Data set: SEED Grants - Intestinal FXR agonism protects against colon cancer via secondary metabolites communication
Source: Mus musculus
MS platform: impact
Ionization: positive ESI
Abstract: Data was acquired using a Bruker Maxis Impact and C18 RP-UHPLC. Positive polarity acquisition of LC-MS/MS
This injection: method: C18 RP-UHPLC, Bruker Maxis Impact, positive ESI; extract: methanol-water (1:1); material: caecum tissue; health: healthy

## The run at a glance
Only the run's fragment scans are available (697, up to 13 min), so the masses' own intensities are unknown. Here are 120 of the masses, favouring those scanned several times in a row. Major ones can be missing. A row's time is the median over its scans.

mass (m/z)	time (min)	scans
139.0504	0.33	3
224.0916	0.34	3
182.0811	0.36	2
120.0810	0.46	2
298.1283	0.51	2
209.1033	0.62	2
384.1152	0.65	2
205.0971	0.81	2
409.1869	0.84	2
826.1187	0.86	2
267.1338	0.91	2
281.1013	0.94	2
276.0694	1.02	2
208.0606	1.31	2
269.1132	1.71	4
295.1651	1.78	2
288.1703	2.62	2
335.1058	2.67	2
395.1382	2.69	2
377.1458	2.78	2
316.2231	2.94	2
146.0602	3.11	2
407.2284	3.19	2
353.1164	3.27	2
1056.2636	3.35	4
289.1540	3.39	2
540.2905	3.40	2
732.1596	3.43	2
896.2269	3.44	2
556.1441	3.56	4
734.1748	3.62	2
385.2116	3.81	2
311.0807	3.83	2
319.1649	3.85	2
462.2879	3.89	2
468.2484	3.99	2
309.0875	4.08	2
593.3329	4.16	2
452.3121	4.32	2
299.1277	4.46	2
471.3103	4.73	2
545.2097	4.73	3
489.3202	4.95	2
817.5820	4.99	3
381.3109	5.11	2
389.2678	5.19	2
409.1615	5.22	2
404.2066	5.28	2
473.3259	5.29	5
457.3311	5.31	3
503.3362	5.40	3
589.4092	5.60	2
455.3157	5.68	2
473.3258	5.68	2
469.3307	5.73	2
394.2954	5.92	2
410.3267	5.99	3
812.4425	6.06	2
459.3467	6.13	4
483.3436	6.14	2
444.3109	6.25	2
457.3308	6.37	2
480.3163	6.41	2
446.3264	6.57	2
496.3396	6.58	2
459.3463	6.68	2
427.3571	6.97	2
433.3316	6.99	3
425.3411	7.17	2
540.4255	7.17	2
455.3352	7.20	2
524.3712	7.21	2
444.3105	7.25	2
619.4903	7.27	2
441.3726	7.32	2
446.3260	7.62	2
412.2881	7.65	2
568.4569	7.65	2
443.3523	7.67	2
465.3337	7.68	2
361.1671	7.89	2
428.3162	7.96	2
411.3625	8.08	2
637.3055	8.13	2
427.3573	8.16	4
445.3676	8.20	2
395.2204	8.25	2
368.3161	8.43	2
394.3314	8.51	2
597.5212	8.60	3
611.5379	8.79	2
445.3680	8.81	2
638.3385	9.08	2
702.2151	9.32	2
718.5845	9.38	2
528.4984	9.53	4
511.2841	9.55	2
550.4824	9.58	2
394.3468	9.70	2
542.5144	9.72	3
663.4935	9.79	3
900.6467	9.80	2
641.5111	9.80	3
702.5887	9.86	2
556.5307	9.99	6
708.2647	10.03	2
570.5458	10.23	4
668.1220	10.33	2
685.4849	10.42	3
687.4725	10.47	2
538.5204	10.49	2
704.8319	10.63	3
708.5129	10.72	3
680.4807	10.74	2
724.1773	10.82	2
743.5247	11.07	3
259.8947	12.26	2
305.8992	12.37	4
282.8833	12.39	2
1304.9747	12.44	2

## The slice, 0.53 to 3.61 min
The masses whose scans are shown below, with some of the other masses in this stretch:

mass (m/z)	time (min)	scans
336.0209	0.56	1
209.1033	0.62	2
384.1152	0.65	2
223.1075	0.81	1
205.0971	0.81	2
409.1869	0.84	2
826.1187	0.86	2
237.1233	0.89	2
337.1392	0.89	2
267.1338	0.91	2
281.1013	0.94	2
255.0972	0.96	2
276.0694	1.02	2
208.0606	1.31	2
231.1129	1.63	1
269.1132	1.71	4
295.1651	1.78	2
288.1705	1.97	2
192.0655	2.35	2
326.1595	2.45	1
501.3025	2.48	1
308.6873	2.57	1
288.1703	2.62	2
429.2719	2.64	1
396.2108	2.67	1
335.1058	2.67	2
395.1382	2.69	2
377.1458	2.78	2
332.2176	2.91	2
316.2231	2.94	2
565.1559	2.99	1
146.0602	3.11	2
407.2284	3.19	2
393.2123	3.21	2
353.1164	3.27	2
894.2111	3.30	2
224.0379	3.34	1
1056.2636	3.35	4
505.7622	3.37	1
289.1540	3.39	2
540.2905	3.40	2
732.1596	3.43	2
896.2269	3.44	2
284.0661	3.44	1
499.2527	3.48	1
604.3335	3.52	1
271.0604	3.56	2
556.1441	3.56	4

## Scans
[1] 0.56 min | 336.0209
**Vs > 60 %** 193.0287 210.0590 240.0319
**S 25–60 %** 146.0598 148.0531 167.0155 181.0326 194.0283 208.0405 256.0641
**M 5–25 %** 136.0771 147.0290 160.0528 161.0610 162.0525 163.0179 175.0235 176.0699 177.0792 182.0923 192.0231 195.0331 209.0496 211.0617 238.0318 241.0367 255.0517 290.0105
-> Neutral losses: SO3 to 256.0641. Low-mass fragments fit 147.0290 C5H7O5+.

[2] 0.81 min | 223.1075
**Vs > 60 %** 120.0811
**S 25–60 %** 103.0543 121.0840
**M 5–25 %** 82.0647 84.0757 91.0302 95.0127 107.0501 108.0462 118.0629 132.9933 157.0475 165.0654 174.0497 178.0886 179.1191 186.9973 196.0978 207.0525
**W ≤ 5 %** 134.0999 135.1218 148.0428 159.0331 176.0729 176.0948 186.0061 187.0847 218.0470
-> C11H15N2O3+; most likely C11H14N2O3 as [M+H]+. No structure assigned. Confidence 0.95.
Fragment ions:
196.0978 C10H14NO3+ loss of HCN
165.0654 C8H9N2O2+ loss of C3H6O
120.0811 C8H10N+ loss of C3H5NO3
107.0501 C7H7O+ loss of C4H8N2O2
103.0543 C8H7+ loss of C3H8N2O3
95.0127 C5H3O2+ loss of C6H12N2O
82.0647 C5H8N+ loss of C6H7NO3
Candidates for C11H14N2O3 [M+H]+, with the chance of each:
Glycyl-phenylalanine, NCC(=O)NC(Cc1ccccc1)C(=O)O 11%
other 89%

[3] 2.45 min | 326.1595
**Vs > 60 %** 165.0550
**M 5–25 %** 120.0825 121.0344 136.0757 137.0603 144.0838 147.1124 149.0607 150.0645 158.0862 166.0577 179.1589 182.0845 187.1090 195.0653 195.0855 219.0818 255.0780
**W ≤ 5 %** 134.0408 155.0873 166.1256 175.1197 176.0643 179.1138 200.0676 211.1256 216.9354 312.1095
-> The ion is C16H24NO6+. Confidence 0.91.
Fragment ions:
195.0855 C7H15O6+ loss of C9H9N
195.0653 C10H11O4+ loss of C6H13NO2
165.0550 C9H9O3+ loss of C7H15NO3
149.0607 C9H9O2+ loss of C7H15NO4
137.0603 C8H9O2+ loss of C8H15NO4
136.0757 C8H10NO+ loss of C8H14O5

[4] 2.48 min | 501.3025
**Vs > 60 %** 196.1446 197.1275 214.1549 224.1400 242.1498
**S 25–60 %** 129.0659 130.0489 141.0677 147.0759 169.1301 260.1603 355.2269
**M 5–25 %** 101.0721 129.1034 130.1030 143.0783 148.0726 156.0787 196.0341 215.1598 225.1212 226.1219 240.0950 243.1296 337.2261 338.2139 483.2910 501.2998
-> Ion formula probably C22H41N6O7+. Confidence 0.56.
Fragment ions:
501.2998 precursor
260.1603 C11H22N3O4+
243.1296 C6H19N4O6+
242.1498 C11H20N3O3+
226.1219 C15H16NO+
224.1400 C11H18N3O2+
214.1549 C10H20N3O2+
197.1275 C8H15N5O+•
196.1446 C10H18N3O+
148.0726 C4H10N3O3+
147.0759 C5H11N2O3+
129.0659 C5H9N2O2+

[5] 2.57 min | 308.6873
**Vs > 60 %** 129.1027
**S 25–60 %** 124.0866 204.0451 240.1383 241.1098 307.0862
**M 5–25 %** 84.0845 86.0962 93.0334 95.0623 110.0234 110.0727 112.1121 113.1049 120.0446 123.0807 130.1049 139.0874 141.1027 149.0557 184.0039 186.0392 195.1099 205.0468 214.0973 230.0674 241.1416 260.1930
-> Low-mass fragments fit 93.0334 C6H5O+, 86.0962 C5H12N+.

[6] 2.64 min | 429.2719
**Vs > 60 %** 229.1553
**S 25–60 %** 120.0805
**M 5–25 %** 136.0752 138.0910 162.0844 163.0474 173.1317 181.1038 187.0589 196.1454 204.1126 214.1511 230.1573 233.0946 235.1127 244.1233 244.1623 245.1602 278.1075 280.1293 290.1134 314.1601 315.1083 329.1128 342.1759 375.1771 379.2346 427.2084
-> Low-mass fragments fit 138.0910 C8H12NO+, 120.0805 C8H10N+.

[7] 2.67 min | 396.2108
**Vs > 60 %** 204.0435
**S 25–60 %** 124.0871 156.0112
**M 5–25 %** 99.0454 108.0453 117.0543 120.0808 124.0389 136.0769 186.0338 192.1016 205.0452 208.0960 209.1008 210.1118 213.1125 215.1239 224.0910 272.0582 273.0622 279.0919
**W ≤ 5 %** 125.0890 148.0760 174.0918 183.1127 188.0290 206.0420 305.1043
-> Low-mass fragments fit 124.0871 C6H10N3+, 120.0808 C8H10N+, 117.0543 C5H9O3+.

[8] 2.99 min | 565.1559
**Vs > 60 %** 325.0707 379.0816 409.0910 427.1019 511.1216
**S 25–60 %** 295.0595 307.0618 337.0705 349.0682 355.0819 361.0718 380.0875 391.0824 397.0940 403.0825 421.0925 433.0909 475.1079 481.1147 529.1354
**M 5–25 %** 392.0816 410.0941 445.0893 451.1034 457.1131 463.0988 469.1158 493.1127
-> The ion is C26H29O14+.

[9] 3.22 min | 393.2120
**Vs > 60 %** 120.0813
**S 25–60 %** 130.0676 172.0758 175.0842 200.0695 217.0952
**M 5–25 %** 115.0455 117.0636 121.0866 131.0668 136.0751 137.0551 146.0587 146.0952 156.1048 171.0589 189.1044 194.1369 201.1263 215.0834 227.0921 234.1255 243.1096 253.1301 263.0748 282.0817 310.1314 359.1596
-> Tentatively Asn-Phe-Leu, CC(C)CC(NC(=O)C(Cc1ccccc1)NC(=O)C(N)CC(N)=O)C(=O)O or a related isomer (C19H28N4O5, [M+H]+). Confidence 0.52. Class: Polypeptides. A better scan would help confirm this.
Fragment ions:
253.1301 C11H17N4O3+ loss of C8H12O2
243.1096 C9H15N4O4+ loss of C10H14O
234.1255 C14H18O3+•
227.0921 C11H15O5+ loss of C8H14N4
201.1263 C12H15N3+•
200.0695 C10H8N4O+•
172.0758 C11H10NO+
146.0587 C7H6N4+•
137.0551 C3H9N2O4+
136.0751 C8H10NO+
120.0813 C8H10N+
Candidates for C19H28N4O5 [M+H]+, with the chance of each:
Asn-Phe-Leu, CC(C)CC(NC(=O)C(Cc1ccccc1)NC(=O)C(N)CC(N)=O)C(=O)O 29%
Asn-Phe-Ile, CCC(C)C(NC(=O)C(Cc1ccccc1)NC(=O)C(N)CC(N)=O)C(=O)O 8%
other 63%

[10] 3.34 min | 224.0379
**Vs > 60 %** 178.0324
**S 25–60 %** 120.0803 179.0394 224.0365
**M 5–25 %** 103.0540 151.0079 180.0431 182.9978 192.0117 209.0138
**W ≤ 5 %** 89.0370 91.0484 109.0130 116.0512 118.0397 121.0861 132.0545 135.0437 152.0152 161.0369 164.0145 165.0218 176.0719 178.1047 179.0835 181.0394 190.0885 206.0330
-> C10H10NO3S+; most likely C10H9NO3S as [M+H]+. No structure assigned. Confidence 0.96.
Fragment ions:
224.0365 precursor
209.0138 C9H7NO3S+•
192.0117 C9H6NO2S+ loss of CH4O
182.9978 C7H5NO3S+•
179.0394 C9H9NOS+•
178.0324 C9H8NOS+ loss of CH2O2
120.0803 C8H10N+ loss of C2O3S
103.0540 C8H7+ loss of C2H3NO3S

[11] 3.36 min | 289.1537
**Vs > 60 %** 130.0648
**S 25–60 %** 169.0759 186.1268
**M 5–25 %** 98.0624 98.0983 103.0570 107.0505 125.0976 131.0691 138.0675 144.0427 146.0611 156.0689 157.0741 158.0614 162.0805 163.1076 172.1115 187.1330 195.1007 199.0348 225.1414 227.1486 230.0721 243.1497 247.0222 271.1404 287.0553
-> C16H21N2O3+; most likely C16H20N2O3 as [M+H]+. No structure assigned. A better scan would help confirm this. Confidence 0.84.
Fragment ions:
243.1497 C15H19N2O+ loss of CH2O2
186.1268 C13H16N+ loss of C3H5NO3
172.1115 C12H14N+ loss of C4H7NO3
169.0759 C11H9N2+ loss of C5H12O3
163.1076 C6H15N2O3+ loss of C10H6
146.0611 C9H8NO+ loss of C7H13NO2
130.0648 C9H8N+ loss of C7H13NO3
Candidates for C16H20N2O3 [M+H]+, with the chance of each:
2-[(2-indol-1-ylacetyl)amino]-4-methylpentanoic acid, CC(C)CC(NC(=O)Cn1ccc2ccccc21)C(=O)O 13%
Indole-3-acetyl-L-leucine, CC(C)CC(NC(=O)Cc1c[nH]c2ccccc12)C(=O)O 4%
2-(3-indol-1-ylpropanoylamino)-3-methylbutanoic acid, CC(C)C(NC(=O)CCn1ccc2ccccc21)C(=O)O 3%
N-(2-methylbutanoyl)-tryptophan, CCC(C)C(=O)NC(Cc1c[nH]c2ccccc12)C(=O)O 3%
other 77%

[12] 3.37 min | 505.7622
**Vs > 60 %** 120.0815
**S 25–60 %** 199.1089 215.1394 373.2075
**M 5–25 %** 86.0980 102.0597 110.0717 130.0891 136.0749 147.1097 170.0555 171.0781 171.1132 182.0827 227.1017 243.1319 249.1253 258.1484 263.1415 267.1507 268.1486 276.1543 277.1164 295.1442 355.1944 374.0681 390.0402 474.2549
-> Low-mass fragments fit 171.1132 C8H15N2O2+, 170.0555 C6H8N3O3+, 110.0717 C5H8N3+.

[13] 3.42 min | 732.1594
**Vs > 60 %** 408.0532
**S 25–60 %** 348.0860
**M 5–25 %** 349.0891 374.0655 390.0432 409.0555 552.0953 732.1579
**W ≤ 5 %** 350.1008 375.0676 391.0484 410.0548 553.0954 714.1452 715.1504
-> Neutral losses: C12H20O10 to 408.0532. Ranked ion formulas (unconfirmed): C36H31ClN3O12+ 0.11.

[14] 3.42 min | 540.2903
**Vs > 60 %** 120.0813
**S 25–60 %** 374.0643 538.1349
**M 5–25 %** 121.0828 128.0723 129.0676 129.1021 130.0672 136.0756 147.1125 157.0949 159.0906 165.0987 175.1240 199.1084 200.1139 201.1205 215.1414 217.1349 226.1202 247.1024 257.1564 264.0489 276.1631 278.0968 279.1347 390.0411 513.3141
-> Low-mass fragments fit 147.1125 C6H15N2O2+, 136.0756 C8H10NO+, 129.1021 C6H13N2O+, 120.0813 C8H10N+.

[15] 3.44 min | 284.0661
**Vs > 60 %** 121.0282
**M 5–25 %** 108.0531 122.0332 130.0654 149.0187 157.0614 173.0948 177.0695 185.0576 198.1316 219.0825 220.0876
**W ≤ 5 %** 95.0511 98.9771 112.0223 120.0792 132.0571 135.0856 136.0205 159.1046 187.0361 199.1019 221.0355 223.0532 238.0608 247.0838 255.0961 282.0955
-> Ion formula probably C14H10N3O4+. Confidence 0.52.
Fragment ions:
238.0608 C13H8N3O2+ loss of CH2O2
121.0282 C7H5O2+ loss of C7H5N3O2

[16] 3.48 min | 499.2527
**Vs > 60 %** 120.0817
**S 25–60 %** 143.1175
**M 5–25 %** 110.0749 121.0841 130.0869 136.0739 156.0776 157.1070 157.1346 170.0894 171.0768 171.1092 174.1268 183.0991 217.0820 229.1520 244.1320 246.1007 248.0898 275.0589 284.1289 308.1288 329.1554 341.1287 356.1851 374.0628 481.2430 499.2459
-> Low-mass fragments fit 171.0768 C7H11N2O3+, 143.1175 C7H15N2O+, 130.0869 C6H12NO2+.

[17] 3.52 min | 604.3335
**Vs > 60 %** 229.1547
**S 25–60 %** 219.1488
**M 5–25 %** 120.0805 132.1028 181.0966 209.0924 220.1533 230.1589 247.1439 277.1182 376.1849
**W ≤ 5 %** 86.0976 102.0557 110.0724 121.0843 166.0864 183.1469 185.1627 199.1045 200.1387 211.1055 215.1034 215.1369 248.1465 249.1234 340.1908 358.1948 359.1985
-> C30H46N5O8+; most likely C30H45N5O8 as [M+H]+. No structure assigned. Confidence 0.97. Class: Polypeptides.
Fragment ions:
340.1908 C21H26NO3+
277.1182 C14H17N2O4+
247.1439 C14H19N2O2+
229.1547 C11H21N2O3+
219.1488 C13H19N2O+
209.0924 C10H13N2O3+
200.1387 C9H18N3O2+
181.0966 C9H13N2O2+
132.1028 C6H14NO2+
120.0805 C8H10N+
Candidates for C30H45N5O8 [M+H]+, with the chance of each:
CC(C)CC(NC(=O)C1CCCN1C(=O)C(CCC(=O)O)NC(=O)C(Cc1ccccc1)NC(=O)C(N)C(C)C)C(=O)O (in silico) 4%
CCC(C)C(NC(=O)C1CCCN1C(=O)C(CCC(=O)O)NC(=O)C(Cc1ccccc1)NC(=O)C(N)C(C)C)C(=O)O (in silico) 4%
CCC(C)C(NC(=O)C1CCCN1C(=O)C(CCC(=O)O)NC(=O)C(NC(=O)C(N)Cc1ccccc1)C(C)C)C(=O)O (in silico) 3%
other 89%

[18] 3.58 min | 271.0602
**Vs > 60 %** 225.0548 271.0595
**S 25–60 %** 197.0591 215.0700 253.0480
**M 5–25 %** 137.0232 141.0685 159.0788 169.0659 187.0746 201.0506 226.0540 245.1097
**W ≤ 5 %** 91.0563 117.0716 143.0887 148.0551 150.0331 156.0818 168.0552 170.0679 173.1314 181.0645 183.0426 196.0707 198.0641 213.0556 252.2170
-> The ion is C15H11O5+. A better scan would help confirm this. Confidence 0.98.
Fragment ions:
271.0595 precursor
225.0548 C14H9O3+ loss of CH2O2
215.0700 C13H11O3+ loss of C2O2
213.0556 C13H9O3+ loss of C2H2O2
197.0591 C13H9O2+ loss of C2H2O3
187.0746 C12H11O2+ loss of C3O3
181.0645 C13H9O+ loss of C2H2O4
137.0232 C7H5O3+ loss of C8H6O2

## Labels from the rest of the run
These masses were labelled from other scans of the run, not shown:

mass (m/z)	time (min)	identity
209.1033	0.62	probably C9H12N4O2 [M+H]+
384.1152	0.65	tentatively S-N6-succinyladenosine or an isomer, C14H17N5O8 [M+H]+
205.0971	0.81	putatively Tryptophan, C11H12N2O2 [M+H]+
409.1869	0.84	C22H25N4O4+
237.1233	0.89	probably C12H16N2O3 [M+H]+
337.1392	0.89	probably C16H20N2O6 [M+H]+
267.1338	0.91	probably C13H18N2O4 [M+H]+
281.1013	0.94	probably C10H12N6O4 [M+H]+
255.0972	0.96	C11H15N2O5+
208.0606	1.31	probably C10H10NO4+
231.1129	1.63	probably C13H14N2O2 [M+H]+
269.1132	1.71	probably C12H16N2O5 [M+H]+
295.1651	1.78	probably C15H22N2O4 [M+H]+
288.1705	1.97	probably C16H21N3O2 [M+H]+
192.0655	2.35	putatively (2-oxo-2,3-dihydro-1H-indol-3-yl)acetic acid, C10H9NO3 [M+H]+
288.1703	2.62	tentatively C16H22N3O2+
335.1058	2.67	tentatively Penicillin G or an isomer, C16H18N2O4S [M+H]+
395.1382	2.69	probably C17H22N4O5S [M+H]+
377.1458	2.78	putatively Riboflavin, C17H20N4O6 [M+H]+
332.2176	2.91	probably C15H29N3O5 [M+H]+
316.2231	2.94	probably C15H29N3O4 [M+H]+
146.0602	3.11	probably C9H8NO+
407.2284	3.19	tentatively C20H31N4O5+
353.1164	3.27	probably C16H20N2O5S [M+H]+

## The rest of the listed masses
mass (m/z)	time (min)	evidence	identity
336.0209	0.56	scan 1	unknown
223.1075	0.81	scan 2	probably C11H14N2O3 [M+H]+
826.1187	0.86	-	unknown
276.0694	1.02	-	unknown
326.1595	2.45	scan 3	C16H24NO6+
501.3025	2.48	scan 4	tentatively C22H41N6O7+
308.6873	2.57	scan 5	unknown
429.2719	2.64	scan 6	unknown
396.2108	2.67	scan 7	unknown
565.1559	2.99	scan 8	probably C26H29O14+
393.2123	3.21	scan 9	tentatively Asn-Phe-Leu or an isomer, C19H28N4O5 [M+H]+
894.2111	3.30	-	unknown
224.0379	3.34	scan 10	probably C10H9NO3S [M+H]+
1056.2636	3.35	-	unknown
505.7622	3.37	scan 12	unknown
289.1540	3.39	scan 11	probably C16H20N2O3 [M+H]+
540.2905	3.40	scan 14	unknown
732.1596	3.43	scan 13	unknown
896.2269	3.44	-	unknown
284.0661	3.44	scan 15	tentatively C14H10N3O4+
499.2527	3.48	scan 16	unknown
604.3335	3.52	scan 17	probably C30H45N5O8 [M+H]+
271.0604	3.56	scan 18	probably C15H11O5+
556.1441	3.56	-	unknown